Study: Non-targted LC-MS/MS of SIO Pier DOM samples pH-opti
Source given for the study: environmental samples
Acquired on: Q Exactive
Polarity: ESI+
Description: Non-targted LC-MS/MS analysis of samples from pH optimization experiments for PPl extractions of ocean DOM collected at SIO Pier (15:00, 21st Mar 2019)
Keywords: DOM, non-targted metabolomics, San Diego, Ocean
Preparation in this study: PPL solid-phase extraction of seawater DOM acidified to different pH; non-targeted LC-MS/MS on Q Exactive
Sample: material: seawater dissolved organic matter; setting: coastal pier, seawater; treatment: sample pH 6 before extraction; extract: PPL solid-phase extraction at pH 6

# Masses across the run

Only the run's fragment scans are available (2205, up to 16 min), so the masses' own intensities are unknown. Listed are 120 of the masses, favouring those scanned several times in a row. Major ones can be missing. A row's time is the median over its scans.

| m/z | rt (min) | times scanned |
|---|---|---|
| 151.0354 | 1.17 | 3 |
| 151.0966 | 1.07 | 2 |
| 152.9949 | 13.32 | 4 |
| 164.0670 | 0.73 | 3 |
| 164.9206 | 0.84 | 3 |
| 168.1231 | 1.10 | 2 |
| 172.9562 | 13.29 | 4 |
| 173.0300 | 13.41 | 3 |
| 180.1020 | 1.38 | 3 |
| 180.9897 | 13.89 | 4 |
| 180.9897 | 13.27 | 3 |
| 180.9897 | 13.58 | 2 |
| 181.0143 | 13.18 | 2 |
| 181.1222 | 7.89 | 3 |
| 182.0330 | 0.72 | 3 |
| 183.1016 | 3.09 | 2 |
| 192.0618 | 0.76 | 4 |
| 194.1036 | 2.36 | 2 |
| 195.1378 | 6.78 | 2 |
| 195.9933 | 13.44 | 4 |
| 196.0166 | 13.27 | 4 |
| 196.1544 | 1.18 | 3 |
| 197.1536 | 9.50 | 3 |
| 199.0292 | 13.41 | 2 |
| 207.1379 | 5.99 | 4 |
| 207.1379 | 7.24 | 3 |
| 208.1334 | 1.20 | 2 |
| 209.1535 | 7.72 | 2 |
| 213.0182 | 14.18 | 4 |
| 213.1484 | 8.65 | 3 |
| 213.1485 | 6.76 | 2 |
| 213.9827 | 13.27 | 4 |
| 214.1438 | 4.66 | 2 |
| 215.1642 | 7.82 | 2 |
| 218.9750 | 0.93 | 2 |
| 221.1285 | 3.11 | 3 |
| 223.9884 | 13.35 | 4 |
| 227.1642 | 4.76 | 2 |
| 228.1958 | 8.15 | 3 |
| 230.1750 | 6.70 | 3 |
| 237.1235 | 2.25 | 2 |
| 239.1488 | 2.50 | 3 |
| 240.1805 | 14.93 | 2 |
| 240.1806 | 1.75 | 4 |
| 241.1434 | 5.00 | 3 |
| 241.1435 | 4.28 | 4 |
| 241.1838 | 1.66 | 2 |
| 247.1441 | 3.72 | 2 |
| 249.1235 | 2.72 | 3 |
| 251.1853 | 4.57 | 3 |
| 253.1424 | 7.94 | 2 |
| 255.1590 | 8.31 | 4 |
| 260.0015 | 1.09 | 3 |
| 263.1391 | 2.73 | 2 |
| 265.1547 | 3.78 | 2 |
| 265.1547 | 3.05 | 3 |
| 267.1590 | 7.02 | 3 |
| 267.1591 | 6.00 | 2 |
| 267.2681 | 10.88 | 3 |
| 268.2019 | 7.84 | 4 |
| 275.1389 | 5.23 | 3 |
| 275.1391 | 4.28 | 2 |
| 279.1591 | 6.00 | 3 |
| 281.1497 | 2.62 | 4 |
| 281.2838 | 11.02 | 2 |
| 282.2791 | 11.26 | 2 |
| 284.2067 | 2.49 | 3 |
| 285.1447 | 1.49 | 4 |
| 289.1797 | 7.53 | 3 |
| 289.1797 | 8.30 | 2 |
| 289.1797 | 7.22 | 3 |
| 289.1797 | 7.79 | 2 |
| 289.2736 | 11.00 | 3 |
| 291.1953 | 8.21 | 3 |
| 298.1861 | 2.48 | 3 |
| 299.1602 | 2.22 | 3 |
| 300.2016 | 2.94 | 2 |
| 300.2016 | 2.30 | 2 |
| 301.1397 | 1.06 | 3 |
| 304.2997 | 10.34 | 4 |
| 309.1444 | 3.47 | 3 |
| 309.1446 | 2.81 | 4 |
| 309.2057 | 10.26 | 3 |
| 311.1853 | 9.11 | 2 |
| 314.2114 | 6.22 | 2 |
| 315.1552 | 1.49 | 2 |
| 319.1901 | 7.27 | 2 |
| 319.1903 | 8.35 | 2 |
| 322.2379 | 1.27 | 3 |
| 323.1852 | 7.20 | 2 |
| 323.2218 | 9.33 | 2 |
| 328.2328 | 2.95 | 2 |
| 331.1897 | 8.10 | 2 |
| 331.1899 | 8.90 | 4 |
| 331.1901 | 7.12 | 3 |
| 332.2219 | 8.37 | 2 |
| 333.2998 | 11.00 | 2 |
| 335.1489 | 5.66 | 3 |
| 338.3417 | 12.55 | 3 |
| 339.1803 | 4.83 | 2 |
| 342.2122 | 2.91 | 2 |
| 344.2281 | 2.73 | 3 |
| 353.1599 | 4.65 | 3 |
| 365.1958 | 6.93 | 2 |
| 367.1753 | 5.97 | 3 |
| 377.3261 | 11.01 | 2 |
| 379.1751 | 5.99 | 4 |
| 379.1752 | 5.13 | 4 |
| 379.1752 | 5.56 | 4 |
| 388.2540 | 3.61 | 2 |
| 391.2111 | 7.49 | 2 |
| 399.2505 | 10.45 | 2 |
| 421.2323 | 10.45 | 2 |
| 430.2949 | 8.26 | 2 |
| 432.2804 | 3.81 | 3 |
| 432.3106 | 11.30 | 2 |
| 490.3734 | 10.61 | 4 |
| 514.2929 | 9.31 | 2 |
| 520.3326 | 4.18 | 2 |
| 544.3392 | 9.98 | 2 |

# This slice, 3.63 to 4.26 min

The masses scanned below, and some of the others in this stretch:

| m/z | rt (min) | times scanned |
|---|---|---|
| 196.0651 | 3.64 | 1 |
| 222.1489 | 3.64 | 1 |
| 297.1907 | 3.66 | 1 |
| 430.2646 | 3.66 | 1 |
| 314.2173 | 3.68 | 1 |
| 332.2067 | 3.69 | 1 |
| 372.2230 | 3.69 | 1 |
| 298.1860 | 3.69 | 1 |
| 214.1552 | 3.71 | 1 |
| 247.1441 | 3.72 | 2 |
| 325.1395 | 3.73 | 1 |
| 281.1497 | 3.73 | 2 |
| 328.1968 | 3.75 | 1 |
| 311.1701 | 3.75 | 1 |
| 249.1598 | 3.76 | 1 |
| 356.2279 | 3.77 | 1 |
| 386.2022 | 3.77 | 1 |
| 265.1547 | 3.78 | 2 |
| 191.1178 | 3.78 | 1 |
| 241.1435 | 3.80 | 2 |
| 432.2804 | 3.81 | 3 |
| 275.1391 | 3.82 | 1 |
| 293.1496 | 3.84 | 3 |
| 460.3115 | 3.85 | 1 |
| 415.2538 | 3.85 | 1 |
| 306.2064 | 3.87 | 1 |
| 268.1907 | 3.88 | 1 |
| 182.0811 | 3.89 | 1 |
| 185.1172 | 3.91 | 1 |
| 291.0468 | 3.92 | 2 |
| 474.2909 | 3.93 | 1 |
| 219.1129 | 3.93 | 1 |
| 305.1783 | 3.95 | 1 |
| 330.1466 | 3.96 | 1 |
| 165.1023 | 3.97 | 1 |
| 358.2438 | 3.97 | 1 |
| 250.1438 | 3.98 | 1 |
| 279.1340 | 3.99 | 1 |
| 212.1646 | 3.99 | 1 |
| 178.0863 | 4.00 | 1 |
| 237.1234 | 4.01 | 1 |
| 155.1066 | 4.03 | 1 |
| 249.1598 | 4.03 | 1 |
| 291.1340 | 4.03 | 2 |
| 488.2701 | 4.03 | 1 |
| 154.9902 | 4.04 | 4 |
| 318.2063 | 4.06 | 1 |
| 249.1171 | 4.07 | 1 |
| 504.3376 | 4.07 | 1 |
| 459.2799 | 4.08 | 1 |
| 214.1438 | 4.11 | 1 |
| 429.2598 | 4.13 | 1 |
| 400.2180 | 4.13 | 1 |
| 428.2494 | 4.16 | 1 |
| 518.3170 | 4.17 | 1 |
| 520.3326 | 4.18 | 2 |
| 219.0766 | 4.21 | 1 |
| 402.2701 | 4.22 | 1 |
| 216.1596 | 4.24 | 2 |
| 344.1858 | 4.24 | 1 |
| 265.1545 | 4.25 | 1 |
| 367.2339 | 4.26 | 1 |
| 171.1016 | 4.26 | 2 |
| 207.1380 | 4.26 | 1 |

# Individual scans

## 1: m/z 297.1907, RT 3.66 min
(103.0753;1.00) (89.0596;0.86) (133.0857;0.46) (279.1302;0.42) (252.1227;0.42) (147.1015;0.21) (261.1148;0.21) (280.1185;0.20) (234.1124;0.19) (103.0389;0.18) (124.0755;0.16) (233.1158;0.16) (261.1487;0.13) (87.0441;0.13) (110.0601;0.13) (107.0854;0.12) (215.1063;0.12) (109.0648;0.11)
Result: Likely formula C13H28O7 ([M+H]+, ion C13H29O7+). Estimated probability 0.95.
Peaks:
  87.0441: C4H7O2+
  89.0596: C4H9O2+
  103.0389: C4H7O3+
  103.0753: C5H11O2+
  107.0854: C8H11+
  109.0648: C7H9O+
  133.0857: C6H13O3+
  147.1015: C7H15O3+
Candidates for C13H28O7 [M+H]+, with the chance of each:
  0.46 hexaethylene glycol monomethyl ether, COCCOCCOCCOCCOCCOCCO
  0.54 other

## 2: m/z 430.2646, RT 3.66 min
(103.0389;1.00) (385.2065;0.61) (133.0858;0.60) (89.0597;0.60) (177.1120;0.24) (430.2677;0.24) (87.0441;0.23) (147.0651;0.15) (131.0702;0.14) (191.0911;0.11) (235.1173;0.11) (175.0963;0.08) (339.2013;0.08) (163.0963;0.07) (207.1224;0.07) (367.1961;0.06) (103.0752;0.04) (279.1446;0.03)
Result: Likely formula C18H36O10 ([M+NH4]+, ion C18H40NO10+). Estimated probability 0.94.
Peaks:
  87.0441: C4H7O2+
  89.0597: C4H9O2+
  103.0389: C4H7O3+
  103.0752: C5H11O2+
  131.0702: C6H11O3+
  133.0858: C6H13O3+
  147.0651: C6H11O4+
  163.0963: C7H15O4+
  175.0963: C8H15O4+
  177.1120: C8H17O4+
  191.0911: C8H15O5+
  207.1224: C9H19O5+
  235.1173: C10H19O6+
  339.2013: C15H31O8+
  367.1961: C16H31O9+
  385.2065: C16H33O10+
  430.2677: C18H40NO10+ precursor
Candidates for C18H36O10 [M+NH4]+, with the chance of each:
  0.35 CCOC(=O)COCCOCCOCCOCCOCCOCCOCCO
  0.13 COC(=O)CCOCCOCCOCCOCCOCCOCCOCCO
  0.52 other

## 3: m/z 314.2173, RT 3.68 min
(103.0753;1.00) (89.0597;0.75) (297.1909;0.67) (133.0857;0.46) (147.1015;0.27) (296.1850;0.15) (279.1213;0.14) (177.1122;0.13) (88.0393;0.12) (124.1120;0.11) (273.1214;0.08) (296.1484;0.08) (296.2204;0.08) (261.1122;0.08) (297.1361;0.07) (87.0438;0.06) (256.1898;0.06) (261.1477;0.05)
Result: Comes out with scan 1, and together they fit one molecule, C13H28O7, as [M+H]+ there and [M+NH4]+ here. That would make the ion C13H32NO7+.
Peaks:
  87.0438: C4H7O2+
  89.0597: C4H9O2+
  103.0753: C5H11O2+
  133.0857: C6H13O3+
  147.1015: C7H15O3+
  297.1909: C13H29O7+
Candidates for C13H28O7 [M+NH4]+, with the chance of each:
  0.46 hexaethylene glycol monomethyl ether, COCCOCCOCCOCCOCCOCCO
  0.54 other

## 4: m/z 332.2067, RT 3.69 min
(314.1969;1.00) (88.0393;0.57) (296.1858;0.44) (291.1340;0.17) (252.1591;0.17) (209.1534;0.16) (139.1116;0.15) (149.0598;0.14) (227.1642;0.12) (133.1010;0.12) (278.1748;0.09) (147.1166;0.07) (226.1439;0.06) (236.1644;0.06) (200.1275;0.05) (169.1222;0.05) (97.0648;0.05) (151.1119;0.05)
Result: Likely formula C16H29NO6 ([M+H]+, ion C16H30NO6+). Estimated probability 0.95.
Peaks:
  88.0393: C3H6NO2+
  97.0648: C6H9O+
  133.1010: C10H13+
  139.1116: C9H15O+
  147.1166: C11H15+
  149.0598: C9H9O2+
  151.1119: C10H15O+
  169.1222: C10H17O2+
  200.1275: C10H18NO3+
  209.1534: C13H21O2+
  226.1439: C12H20NO3+
  227.1642: C13H23O3+
  236.1644: C14H22NO2+
  252.1591: C14H22NO3+
  278.1748: C16H24NO3+
  296.1858: C16H26NO4+
  314.1969: C16H28NO5+

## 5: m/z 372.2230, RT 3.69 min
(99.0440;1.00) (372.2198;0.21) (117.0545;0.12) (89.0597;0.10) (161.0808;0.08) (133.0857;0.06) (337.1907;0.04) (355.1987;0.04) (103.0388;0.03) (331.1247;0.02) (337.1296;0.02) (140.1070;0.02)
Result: Likely formula C15H30O9 ([M+NH4]+, ion C15H34NO9+). Estimated probability 0.95.
Peaks:
  89.0597: C4H9O2+
  99.0440: C5H7O2+
  117.0545: C5H9O3+
  133.0857: C6H13O3+
  161.0808: C7H13O4+
  372.2198: C15H34NO9+ precursor

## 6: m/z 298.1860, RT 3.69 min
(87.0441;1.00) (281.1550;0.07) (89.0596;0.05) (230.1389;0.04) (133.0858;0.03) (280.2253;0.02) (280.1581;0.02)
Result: Likely formula C12H24O7 ([M+NH4]+, ion C12H28NO7+). Estimated probability 0.97.
Peaks:
  87.0441: C4H7O2+
  89.0596: C4H9O2+

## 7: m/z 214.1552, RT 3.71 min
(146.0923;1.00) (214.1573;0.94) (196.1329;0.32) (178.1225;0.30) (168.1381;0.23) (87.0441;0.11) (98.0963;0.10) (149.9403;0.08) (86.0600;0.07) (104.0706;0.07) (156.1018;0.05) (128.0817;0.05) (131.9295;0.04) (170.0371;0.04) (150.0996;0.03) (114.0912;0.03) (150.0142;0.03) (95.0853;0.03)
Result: Neutral losses: C5H8 to 146.0923. Small ions: 168.1381 C10H18NO+, 146.0923 C5H12N3O2+, 104.0706 C4H10NO2+, 98.0963 C6H12N+, 87.0441 C4H7O2+, 86.0600 C4H8NO+.

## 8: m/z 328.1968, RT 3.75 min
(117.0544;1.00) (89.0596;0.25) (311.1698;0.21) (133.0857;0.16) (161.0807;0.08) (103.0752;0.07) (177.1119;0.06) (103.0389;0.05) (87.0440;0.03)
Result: Likely COC(=O)COCCOCCOCCOCCOCCO (C13H26O8, [M+NH4]+). Estimated probability 0.73. Likely class: Carboxylic acids and derivatives.
Peaks:
  89.0596: C4H9O2+ (piece *CCOCCO)
  103.0389: C4H7O3+
  103.0752: C5H11O2+
  117.0544: C5H9O3+
  133.0857: C6H13O3+ (piece *CCOCCOCCO)
  161.0807: C7H13O4+
  177.1119: C8H17O4+ (piece *CCOCCOCCOCCO)
  311.1698: C13H27O8+
Candidates for C13H26O8 [M+NH4]+, with the chance of each:
  0.73 COC(=O)COCCOCCOCCOCCOCCO
  0.27 other

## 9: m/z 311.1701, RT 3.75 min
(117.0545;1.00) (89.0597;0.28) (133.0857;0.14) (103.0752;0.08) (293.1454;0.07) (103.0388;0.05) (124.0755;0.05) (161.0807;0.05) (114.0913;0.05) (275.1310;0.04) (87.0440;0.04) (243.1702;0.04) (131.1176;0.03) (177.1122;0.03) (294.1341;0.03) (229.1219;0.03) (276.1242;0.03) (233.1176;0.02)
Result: Elutes with scan 8, and together they fit one molecule, C13H26O8, as [M+NH4]+ there and [M+H]+ here. The ion is then C13H27O8+.
Peaks:
  89.0597: C4H9O2+
  103.0388: C4H7O3+
  103.0752: C5H11O2+
  117.0545: C5H9O3+
  133.0857: C6H13O3+
  161.0807: C7H13O4+

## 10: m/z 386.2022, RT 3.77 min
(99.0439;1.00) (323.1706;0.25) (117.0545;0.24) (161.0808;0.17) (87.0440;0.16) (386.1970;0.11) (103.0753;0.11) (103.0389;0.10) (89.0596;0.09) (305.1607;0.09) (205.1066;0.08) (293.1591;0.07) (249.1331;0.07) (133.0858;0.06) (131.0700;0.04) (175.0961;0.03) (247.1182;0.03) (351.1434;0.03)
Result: Likely formula C15H28O10 ([M+NH4]+, ion C15H32NO10+). Estimated probability 0.94.
Peaks:
  87.0440: C4H7O2+
  89.0596: C4H9O2+
  99.0439: C5H7O2+
  103.0389: C4H7O3+
  103.0753: C5H11O2+
  117.0545: C5H9O3+
  133.0858: C6H13O3+
  161.0808: C7H13O4+
  205.1066: C9H17O5+
  249.1331: C11H21O6+
  293.1591: C13H25O7+
  323.1706: C14H27O8+

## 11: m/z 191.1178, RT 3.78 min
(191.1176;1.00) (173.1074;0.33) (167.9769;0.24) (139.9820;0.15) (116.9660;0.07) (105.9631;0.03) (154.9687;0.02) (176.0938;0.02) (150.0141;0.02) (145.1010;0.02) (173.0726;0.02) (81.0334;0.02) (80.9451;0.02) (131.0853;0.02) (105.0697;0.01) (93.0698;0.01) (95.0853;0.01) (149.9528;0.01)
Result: Best ion formula, uncertain: C11H15N2O+.

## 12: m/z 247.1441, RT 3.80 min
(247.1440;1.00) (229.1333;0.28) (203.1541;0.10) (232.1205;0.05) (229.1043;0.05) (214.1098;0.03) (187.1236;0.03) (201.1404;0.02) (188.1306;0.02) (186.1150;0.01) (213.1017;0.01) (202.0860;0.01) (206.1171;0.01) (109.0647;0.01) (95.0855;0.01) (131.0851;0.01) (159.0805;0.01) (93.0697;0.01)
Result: Ion formula C14H19N2O2+; adduct and structure open. Estimated probability 0.98.
Peaks:
  187.1236: C12H15N2+
  203.1541: C13H19N2+
  214.1098: C13H14N2O+•
  229.1333: C14H17N2O+
  232.1205: C13H16N2O2+•
  247.1440: C14H19N2O2+ precursor

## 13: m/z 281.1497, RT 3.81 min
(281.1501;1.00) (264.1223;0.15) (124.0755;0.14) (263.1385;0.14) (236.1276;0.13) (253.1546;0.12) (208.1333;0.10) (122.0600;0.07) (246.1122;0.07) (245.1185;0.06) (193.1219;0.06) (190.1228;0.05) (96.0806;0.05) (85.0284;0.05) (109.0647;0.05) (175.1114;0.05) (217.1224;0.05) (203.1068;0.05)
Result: Ion formula C14H21N2O4+; adduct and structure open. Estimated probability 0.91.
Peaks:
  85.0284: C4H5O2+
  96.0806: C6H10N+
  109.0647: C7H9O+
  122.0600: C7H8NO+
  124.0755: C7H10NO+
  175.1114: C12H15O+
  190.1228: C12H16NO+
  193.1219: C12H17O2+
  203.1068: C13H15O2+
  208.1333: C12H18NO2+
  236.1276: C13H18NO3+
  246.1122: C14H16NO3+
  253.1546: C13H21N2O3+
  263.1385: C14H19N2O3+
  264.1223: C14H18NO4+
  281.1501: C14H21N2O4+ precursor

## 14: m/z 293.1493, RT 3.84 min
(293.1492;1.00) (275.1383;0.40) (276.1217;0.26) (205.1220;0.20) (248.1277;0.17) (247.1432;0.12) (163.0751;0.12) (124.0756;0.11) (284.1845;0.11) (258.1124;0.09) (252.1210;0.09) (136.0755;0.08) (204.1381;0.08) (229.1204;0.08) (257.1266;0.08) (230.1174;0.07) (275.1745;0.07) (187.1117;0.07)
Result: Likely formula C15H20N2O4 ([M+H]+, ion C15H21N2O4+). Estimated probability 0.71.
Peaks:
  124.0756: C7H10NO+
  136.0755: C8H10NO+
  163.0751: C10H11O2+
  187.1117: C13H15O+
  204.1381: C13H18NO+
  205.1220: C13H17O2+
  230.1174: C14H16NO2+
  247.1432: C14H19N2O2+
  248.1277: C14H18NO3+
  258.1124: C15H16NO3+
  275.1383: C15H19N2O3+
  293.1492: C15H21N2O4+ precursor
Candidates for C15H20N2O4 [M+H]+, with the chance of each:
  0.17 Bripiodionen, CC(C)C1OC(=C2C(=O)C(CC(N)=O)N=C2O)C=CC1C
  0.09 Epiderstatin, CC1CC(C)C(O)=NC1=CC(=O)CC1CC(=O)N=C(O)C1
  0.74 other

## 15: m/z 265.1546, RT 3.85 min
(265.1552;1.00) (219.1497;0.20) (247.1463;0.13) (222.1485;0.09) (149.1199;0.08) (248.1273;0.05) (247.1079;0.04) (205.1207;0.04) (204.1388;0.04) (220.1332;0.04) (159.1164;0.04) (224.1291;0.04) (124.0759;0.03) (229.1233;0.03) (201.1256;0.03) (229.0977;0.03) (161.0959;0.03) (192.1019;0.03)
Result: Ion formula C14H21N2O3+; adduct and structure open. Estimated probability 0.98.
Peaks:
  124.0759: C7H10NO+
  149.1199: C10H15N+•
  159.1164: C12H15+
  161.0959: C11H13O+
  192.1019: C11H14NO2+
  204.1388: C13H18NO+
  219.1497: C13H19N2O+
  220.1332: C13H18NO2+
  222.1485: C13H20NO2+
  248.1273: C14H18NO3+
  265.1552: C14H21N2O3+ precursor

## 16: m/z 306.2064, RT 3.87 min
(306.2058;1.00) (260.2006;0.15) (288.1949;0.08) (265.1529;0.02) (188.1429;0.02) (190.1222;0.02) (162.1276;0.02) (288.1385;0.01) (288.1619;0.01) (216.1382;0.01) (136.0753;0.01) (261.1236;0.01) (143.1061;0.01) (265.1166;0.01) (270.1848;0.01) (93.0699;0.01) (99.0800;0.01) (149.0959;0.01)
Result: Likely formula C18H27NO3 ([M+H]+, ion C18H28NO3+). Estimated probability 0.90.
Peaks:
  136.0753: C8H10NO+
  143.1061: C8H15O2+
  162.1276: C11H16N+
  188.1429: C13H18N+
  190.1222: C12H16NO+
  216.1382: C14H18NO+
  260.2006: C17H26NO+
  288.1949: C18H26NO2+
  306.2058: C18H28NO3+ precursor

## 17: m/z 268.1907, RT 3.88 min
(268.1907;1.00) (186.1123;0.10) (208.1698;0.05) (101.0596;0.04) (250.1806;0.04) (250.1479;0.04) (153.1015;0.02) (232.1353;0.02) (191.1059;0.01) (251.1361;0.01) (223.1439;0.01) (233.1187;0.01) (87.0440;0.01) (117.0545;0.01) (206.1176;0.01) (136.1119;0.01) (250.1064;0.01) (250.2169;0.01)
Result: Likely formula C15H25NO3 ([M+H]+, ion C15H26NO3+). Estimated probability 0.83.
Peaks:
  87.0440: C4H7O2+
  101.0596: C5H9O2+
  117.0545: C5H9O3+
  136.1119: C9H14N+
  186.1123: C9H16NO3+
  191.1059: C12H15O2+
  206.1176: C12H16NO2+
  208.1698: C13H22NO+
  250.1806: C15H24NO2+
  268.1907: C15H26NO3+ precursor

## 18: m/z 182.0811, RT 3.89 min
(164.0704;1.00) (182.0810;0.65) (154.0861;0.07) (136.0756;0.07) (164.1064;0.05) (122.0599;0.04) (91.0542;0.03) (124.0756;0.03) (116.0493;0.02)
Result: Likely formula C9H11NO3 ([M+H]+, ion C9H12NO3+). Estimated probability 0.96.
Peaks:
  122.0599: C7H8NO+
  136.0756: C8H10NO+
  154.0861: C8H12NO2+
  164.0704: C9H10NO2+
  182.0810: C9H12NO3+ precursor

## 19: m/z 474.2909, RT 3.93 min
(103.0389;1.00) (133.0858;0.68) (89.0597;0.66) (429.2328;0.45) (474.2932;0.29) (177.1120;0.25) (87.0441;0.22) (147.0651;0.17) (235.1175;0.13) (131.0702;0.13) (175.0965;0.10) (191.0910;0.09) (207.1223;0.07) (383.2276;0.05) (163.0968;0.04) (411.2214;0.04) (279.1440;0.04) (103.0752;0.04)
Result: Likely formula C20H40O11 ([M+NH4]+, ion C20H44NO11+). Estimated probability 0.97.
Peaks:
  87.0441: C4H7O2+
  89.0597: C4H9O2+
  103.0389: C4H7O3+
  103.0752: C5H11O2+
  131.0702: C6H11O3+
  133.0858: C6H13O3+
  147.0651: C6H11O4+
  163.0968: C7H15O4+
  175.0965: C8H15O4+
  177.1120: C8H17O4+
  191.0910: C8H15O5+
  207.1223: C9H19O5+
  235.1175: C10H19O6+
  383.2276: C17H35O9+
  411.2214: C18H35O10+
  429.2328: C18H37O11+
  474.2932: C20H44NO11+ precursor
Candidates for C20H40O11 [M+NH4]+, with the chance of each:
  0.19 CCOC(=O)COCCOCCOCCOCCOCCOCCOCCOCCO (in silico)
  0.81 other

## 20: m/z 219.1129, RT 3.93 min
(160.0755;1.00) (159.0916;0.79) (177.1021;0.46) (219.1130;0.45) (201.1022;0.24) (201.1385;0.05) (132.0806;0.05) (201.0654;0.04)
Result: Likely formula C12H14N2O2 ([M+H]+, ion C12H15N2O2+). Estimated probability 1.00.
Peaks:
  132.0806: C9H10N+
  159.0916: C10H11N2+
  160.0755: C10H10NO+
  177.1021: C10H13N2O+
  201.1022: C12H13N2O+
  219.1130: C12H15N2O2+ precursor
Candidates for C12H14N2O2 [M+H]+, with the chance of each:
  0.11 N-Acetylserotonin, CC(=O)NCCc1c[nH]c2ccc(O)cc12
  0.03 3a-acetoxyl-1,2,3,3a,8,8a-hexahydropyrrolo-[2,3-b]indol, CC(=O)OC12CCNC1Nc1ccccc12
  0.86 other

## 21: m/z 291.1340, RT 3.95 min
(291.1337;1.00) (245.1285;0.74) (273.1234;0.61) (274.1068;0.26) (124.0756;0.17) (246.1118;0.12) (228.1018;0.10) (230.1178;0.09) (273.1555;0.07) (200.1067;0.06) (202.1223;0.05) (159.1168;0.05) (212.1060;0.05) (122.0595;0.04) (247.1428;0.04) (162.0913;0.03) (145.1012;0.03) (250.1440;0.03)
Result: Ion formula C15H19N2O4+; adduct and structure open. Estimated probability 1.00.
Peaks:
  122.0595: C7H8NO+
  124.0756: C7H10NO+
  145.1012: C11H13+
  159.1168: C12H15+
  162.0913: C10H12NO+
  200.1067: C13H14NO+
  202.1223: C13H16NO+
  212.1060: C14H14NO+
  228.1018: C14H14NO2+
  230.1178: C14H16NO2+
  245.1285: C14H17N2O2+
  246.1118: C14H16NO3+
  273.1234: C15H17N2O3+
  274.1068: C15H16NO4+
  291.1337: C15H19N2O4+ precursor

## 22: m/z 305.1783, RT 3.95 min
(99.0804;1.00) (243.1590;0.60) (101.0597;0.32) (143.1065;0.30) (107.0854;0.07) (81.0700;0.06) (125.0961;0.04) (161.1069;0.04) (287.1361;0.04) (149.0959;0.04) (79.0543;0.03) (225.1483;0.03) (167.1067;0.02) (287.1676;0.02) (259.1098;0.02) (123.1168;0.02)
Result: Best formula C15H28O4S as [M+H]+; not identified further.
Peaks:
  81.0700: C6H9+
  99.0804: C6H11O+
  101.0597: C5H9O2+
  107.0854: C8H11+
  125.0961: C8H13O+
  143.1065: C8H15O2+
  243.1590: C13H23O4+

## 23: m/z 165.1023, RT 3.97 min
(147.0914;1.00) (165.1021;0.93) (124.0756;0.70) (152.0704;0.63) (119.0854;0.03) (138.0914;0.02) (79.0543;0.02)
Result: Ion formula C9H13N2O+; adduct and structure open. Estimated probability 1.00.
Peaks:
  124.0756: C7H10NO+
  147.0914: C9H11N2+
  165.1021: C9H13N2O+ precursor

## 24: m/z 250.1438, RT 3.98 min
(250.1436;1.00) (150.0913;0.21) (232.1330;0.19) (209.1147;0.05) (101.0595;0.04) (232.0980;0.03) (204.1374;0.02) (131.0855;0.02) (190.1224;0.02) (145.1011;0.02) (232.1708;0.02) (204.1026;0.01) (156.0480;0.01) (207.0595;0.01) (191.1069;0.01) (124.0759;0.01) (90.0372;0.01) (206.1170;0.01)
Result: Ion formula C14H20NO3+; adduct and structure open. Estimated probability 0.99.
Peaks:
  101.0595: C5H9O2+
  124.0759: C7H10NO+
  131.0855: C10H11+
  145.1011: C11H13+
  150.0913: C9H12NO+
  190.1224: C12H16NO+
  191.1069: C12H15O2+
  204.1026: C12H14NO2+
  204.1374: C13H18NO+
  206.1170: C12H16NO2+
  232.1330: C14H18NO2+
  250.1436: C14H20NO3+ precursor

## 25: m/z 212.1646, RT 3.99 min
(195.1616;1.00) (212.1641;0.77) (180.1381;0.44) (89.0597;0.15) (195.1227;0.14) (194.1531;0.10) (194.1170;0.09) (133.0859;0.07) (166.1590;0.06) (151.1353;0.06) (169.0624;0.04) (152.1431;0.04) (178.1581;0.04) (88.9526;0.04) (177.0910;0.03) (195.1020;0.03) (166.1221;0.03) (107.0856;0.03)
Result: Likely formula C12H21NO2 ([M+H]+, ion C12H22NO2+). Estimated probability 0.91.
Peaks:
  166.1590: C11H20N+
  180.1381: C11H18NO+
  194.1531: C12H20NO+
  212.1641: C12H22NO2+ precursor
Candidates for C12H21NO2 [M+H]+, with the chance of each:
  0.11 CC1OC2CCCCC23CCC[N+]1([O-])C3
  0.89 other

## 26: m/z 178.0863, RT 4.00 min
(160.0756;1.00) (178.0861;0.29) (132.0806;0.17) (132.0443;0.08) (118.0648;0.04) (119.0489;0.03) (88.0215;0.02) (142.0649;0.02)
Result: Likely formula C10H11NO2 ([M+H]+, ion C10H12NO2+). Estimated probability 0.90.
Peaks:
  132.0443: C8H6NO+
  132.0806: C9H10N+
  160.0756: C10H10NO+
  178.0861: C10H12NO2+ precursor
Candidates for C10H11NO2 [M+H]+, with the chance of each:
  0.09 3-(2-hydroxyethyl)-1,3-dihydroindol-2-one, O=C1Nc2ccccc2C1CCO
  0.08 3-hydroxy-1,3,4,5-tetrahydro-1-benzazepin-2-one, O=C1Nc2ccccc2CCC1O
  0.04 3a-Hydroxyfuroindoline, OC12CCOC1Nc1ccccc12
  0.03 CC1c2ccccc2NC(=O)C1O (in silico)
  0.76 other

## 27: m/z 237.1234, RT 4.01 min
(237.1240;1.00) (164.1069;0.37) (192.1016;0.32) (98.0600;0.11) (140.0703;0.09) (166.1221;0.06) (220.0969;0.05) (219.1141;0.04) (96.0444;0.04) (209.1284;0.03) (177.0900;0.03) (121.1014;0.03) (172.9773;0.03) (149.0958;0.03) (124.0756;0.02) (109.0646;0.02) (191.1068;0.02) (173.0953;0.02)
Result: Ion formula C12H17N2O3+; adduct and structure open. Estimated probability 1.00.
Peaks:
  96.0444: C5H6NO+
  98.0600: C5H8NO+
  109.0646: C7H9O+
  121.1014: C9H13+
  124.0756: C7H10NO+
  140.0703: C7H10NO2+
  149.0958: C10H13O+
  164.1069: C10H14NO+
  166.1221: C10H16NO+
  177.0900: C11H13O2+
  192.1016: C11H14NO2+
  209.1284: C11H17N2O2+
  220.0969: C12H14NO3+
  237.1240: C12H17N2O3+ precursor

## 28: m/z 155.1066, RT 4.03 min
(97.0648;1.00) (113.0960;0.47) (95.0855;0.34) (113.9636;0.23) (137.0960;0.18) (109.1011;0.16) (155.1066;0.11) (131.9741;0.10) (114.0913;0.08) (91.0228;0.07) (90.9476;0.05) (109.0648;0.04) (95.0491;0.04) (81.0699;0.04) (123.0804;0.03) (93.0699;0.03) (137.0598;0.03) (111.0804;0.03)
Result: Ion formula C9H15O2+; adduct and structure open. May be an in-source fragment. Estimated probability 1.00.
Peaks:
  95.0855: C7H11+
  97.0648: C6H9O+
  109.0648: C7H9O+
  109.1011: C8H13+
  113.0960: C7H13O+
  137.0960: C9H13O+
  155.1066: C9H15O2+ precursor

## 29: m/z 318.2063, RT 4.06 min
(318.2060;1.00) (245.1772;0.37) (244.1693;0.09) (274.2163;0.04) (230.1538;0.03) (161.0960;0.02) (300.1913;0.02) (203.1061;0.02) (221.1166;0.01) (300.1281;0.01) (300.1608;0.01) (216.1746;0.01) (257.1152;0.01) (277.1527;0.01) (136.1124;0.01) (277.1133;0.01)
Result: Ion formula C19H28NO3+; adduct and structure open. Estimated probability 1.00.
Peaks:
  161.0960: C11H13O+
  203.1061: C13H15O2+
  230.1538: C15H20NO+
  244.1693: C16H22NO+
  245.1772: C16H23NO+•
  274.2163: C18H28NO+
  318.2060: C19H28NO3+ precursor

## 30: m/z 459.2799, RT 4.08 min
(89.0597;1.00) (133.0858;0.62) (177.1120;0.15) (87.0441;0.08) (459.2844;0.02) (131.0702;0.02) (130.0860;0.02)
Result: Ion formula C20H43O11+; adduct and structure open. Estimated probability 0.99. Likely class: Organooxygen compounds.
Peaks:
  87.0441: C4H7O2+
  89.0597: C4H9O2+
  133.0858: C6H13O3+
  177.1120: C8H17O4+
  459.2844: C20H43O11+ precursor

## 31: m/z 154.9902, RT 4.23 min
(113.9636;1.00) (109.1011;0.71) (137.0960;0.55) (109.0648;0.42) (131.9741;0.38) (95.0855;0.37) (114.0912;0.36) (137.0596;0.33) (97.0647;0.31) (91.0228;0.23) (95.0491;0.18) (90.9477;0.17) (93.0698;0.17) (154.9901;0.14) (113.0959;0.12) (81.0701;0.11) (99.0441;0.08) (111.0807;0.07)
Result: Probably not a sample metabolite as such: iron adduct ion, FeC4H7N2O+. Estimated probability 0.92.

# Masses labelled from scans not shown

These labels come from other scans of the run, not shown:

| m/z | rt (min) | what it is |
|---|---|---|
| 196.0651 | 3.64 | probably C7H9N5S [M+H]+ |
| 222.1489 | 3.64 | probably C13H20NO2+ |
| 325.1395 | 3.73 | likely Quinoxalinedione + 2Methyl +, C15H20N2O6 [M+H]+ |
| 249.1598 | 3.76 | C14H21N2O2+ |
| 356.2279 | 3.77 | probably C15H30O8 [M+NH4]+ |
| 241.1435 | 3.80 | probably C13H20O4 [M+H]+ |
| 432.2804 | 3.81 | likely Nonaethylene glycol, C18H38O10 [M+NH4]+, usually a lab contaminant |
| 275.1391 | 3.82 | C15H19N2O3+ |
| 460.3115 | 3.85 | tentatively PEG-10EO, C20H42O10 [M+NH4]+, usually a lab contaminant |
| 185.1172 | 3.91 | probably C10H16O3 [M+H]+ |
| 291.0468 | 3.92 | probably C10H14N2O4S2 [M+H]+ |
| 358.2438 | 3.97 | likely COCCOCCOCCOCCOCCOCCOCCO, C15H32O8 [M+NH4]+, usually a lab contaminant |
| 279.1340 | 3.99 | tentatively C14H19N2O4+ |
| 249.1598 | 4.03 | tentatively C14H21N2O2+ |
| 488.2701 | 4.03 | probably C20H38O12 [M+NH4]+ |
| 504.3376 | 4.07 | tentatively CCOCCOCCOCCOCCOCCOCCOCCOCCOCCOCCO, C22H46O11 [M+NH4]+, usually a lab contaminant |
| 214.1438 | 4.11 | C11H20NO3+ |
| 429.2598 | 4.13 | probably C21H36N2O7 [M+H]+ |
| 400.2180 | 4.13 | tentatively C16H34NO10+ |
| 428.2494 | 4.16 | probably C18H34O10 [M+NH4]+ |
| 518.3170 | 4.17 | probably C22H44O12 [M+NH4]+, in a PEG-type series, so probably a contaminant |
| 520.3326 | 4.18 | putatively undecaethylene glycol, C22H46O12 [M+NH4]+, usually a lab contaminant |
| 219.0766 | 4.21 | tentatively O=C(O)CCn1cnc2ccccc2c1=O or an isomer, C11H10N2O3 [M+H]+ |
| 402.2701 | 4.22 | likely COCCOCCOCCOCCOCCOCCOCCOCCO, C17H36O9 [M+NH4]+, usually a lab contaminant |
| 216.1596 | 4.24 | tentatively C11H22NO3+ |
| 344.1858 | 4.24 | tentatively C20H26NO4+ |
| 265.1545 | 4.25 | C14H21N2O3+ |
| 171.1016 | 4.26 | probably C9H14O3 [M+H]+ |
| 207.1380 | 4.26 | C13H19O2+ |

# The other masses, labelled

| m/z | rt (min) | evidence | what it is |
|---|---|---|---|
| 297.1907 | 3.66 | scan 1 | probably C13H28O7 [M+H]+ |
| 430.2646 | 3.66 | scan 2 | probably C18H36O10 [M+NH4]+, in a PEG-type series, so probably a contaminant |
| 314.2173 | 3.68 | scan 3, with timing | probably [M+NH4]+ of the molecule that gives 297.1907 (C13H28O7) |
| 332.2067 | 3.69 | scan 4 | probably C16H29NO6 [M+H]+ |
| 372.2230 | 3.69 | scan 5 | probably C15H30O9 [M+NH4]+ |
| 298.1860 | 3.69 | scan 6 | probably C12H24O7 [M+NH4]+ |
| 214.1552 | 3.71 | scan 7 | unknown |
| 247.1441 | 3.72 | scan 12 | C14H19N2O2+ |
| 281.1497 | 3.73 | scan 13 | C14H21N2O4+ |
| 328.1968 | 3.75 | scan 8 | likely COC(=O)COCCOCCOCCOCCOCCO, C13H26O8 [M+NH4]+, usually a lab contaminant |
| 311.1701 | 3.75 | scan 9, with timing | probably [M+H]+ of the molecule that gives 328.1968 (likely COC(=O)COCCOCCOCCOCCOCCO), usually a lab contaminant |
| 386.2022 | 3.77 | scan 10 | probably C15H28O10 [M+NH4]+ |
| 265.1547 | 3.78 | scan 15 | C14H21N2O3+ |
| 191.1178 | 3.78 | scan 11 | tentatively C11H15N2O+ |
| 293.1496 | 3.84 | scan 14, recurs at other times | probably C15H20N2O4 [M+H]+ (perhaps background, or a peak's tail) |
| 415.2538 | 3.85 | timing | probably [M+H]+ of the molecule that gives 432.2804 (likely Nonaethylene glycol), usually a lab contaminant |
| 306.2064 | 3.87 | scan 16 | probably C18H27NO3 [M+H]+ |
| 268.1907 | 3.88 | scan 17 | probably C15H25NO3 [M+H]+ |
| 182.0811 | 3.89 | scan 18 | probably C9H11NO3 [M+H]+ |
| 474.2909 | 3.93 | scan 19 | probably C20H40O11 [M+NH4]+, in a PEG-type series, so probably a contaminant |
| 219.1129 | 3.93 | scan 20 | probably C12H14N2O2 [M+H]+ |
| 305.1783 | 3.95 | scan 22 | probably C15H28O4S [M+H]+ |
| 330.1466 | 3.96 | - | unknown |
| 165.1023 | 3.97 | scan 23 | C9H13N2O+ |
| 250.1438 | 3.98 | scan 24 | C14H20NO3+ |
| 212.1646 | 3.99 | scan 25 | probably C12H21NO2 [M+H]+ |
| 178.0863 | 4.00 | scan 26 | probably C10H11NO2 [M+H]+ |
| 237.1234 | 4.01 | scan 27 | C12H17N2O3+ |
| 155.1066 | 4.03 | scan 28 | C9H15O2+ |
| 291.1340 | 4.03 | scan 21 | C15H19N2O4+ |
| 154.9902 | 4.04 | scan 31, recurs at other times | probably an iron adduct ion (perhaps background, or a peak's tail) |
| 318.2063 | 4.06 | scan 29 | C19H28NO3+ |
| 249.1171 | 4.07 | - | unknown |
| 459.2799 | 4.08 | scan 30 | C20H43O11+, in a PEG-type series, so probably a contaminant |
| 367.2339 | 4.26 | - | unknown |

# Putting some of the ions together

- At 3.66 min, 2 masses probably come from one molecule, C13H28O7: 297.1907 [M+H]+ and 314.2173 [M+NH4]+.
- At 3.75 min, 2 masses probably come from one molecule, likely COC(=O)COCCOCCOCCOCCOCCO (C13H26O8), usually a lab contaminant: 328.1968 [M+NH4]+ and 311.1701 [M+H]+.
- At 3.81 min, 2 masses probably come from one molecule, likely Nonaethylene glycol (C18H38O10), usually a lab contaminant: 432.2804 [M+NH4]+ and 415.2538 [M+H]+.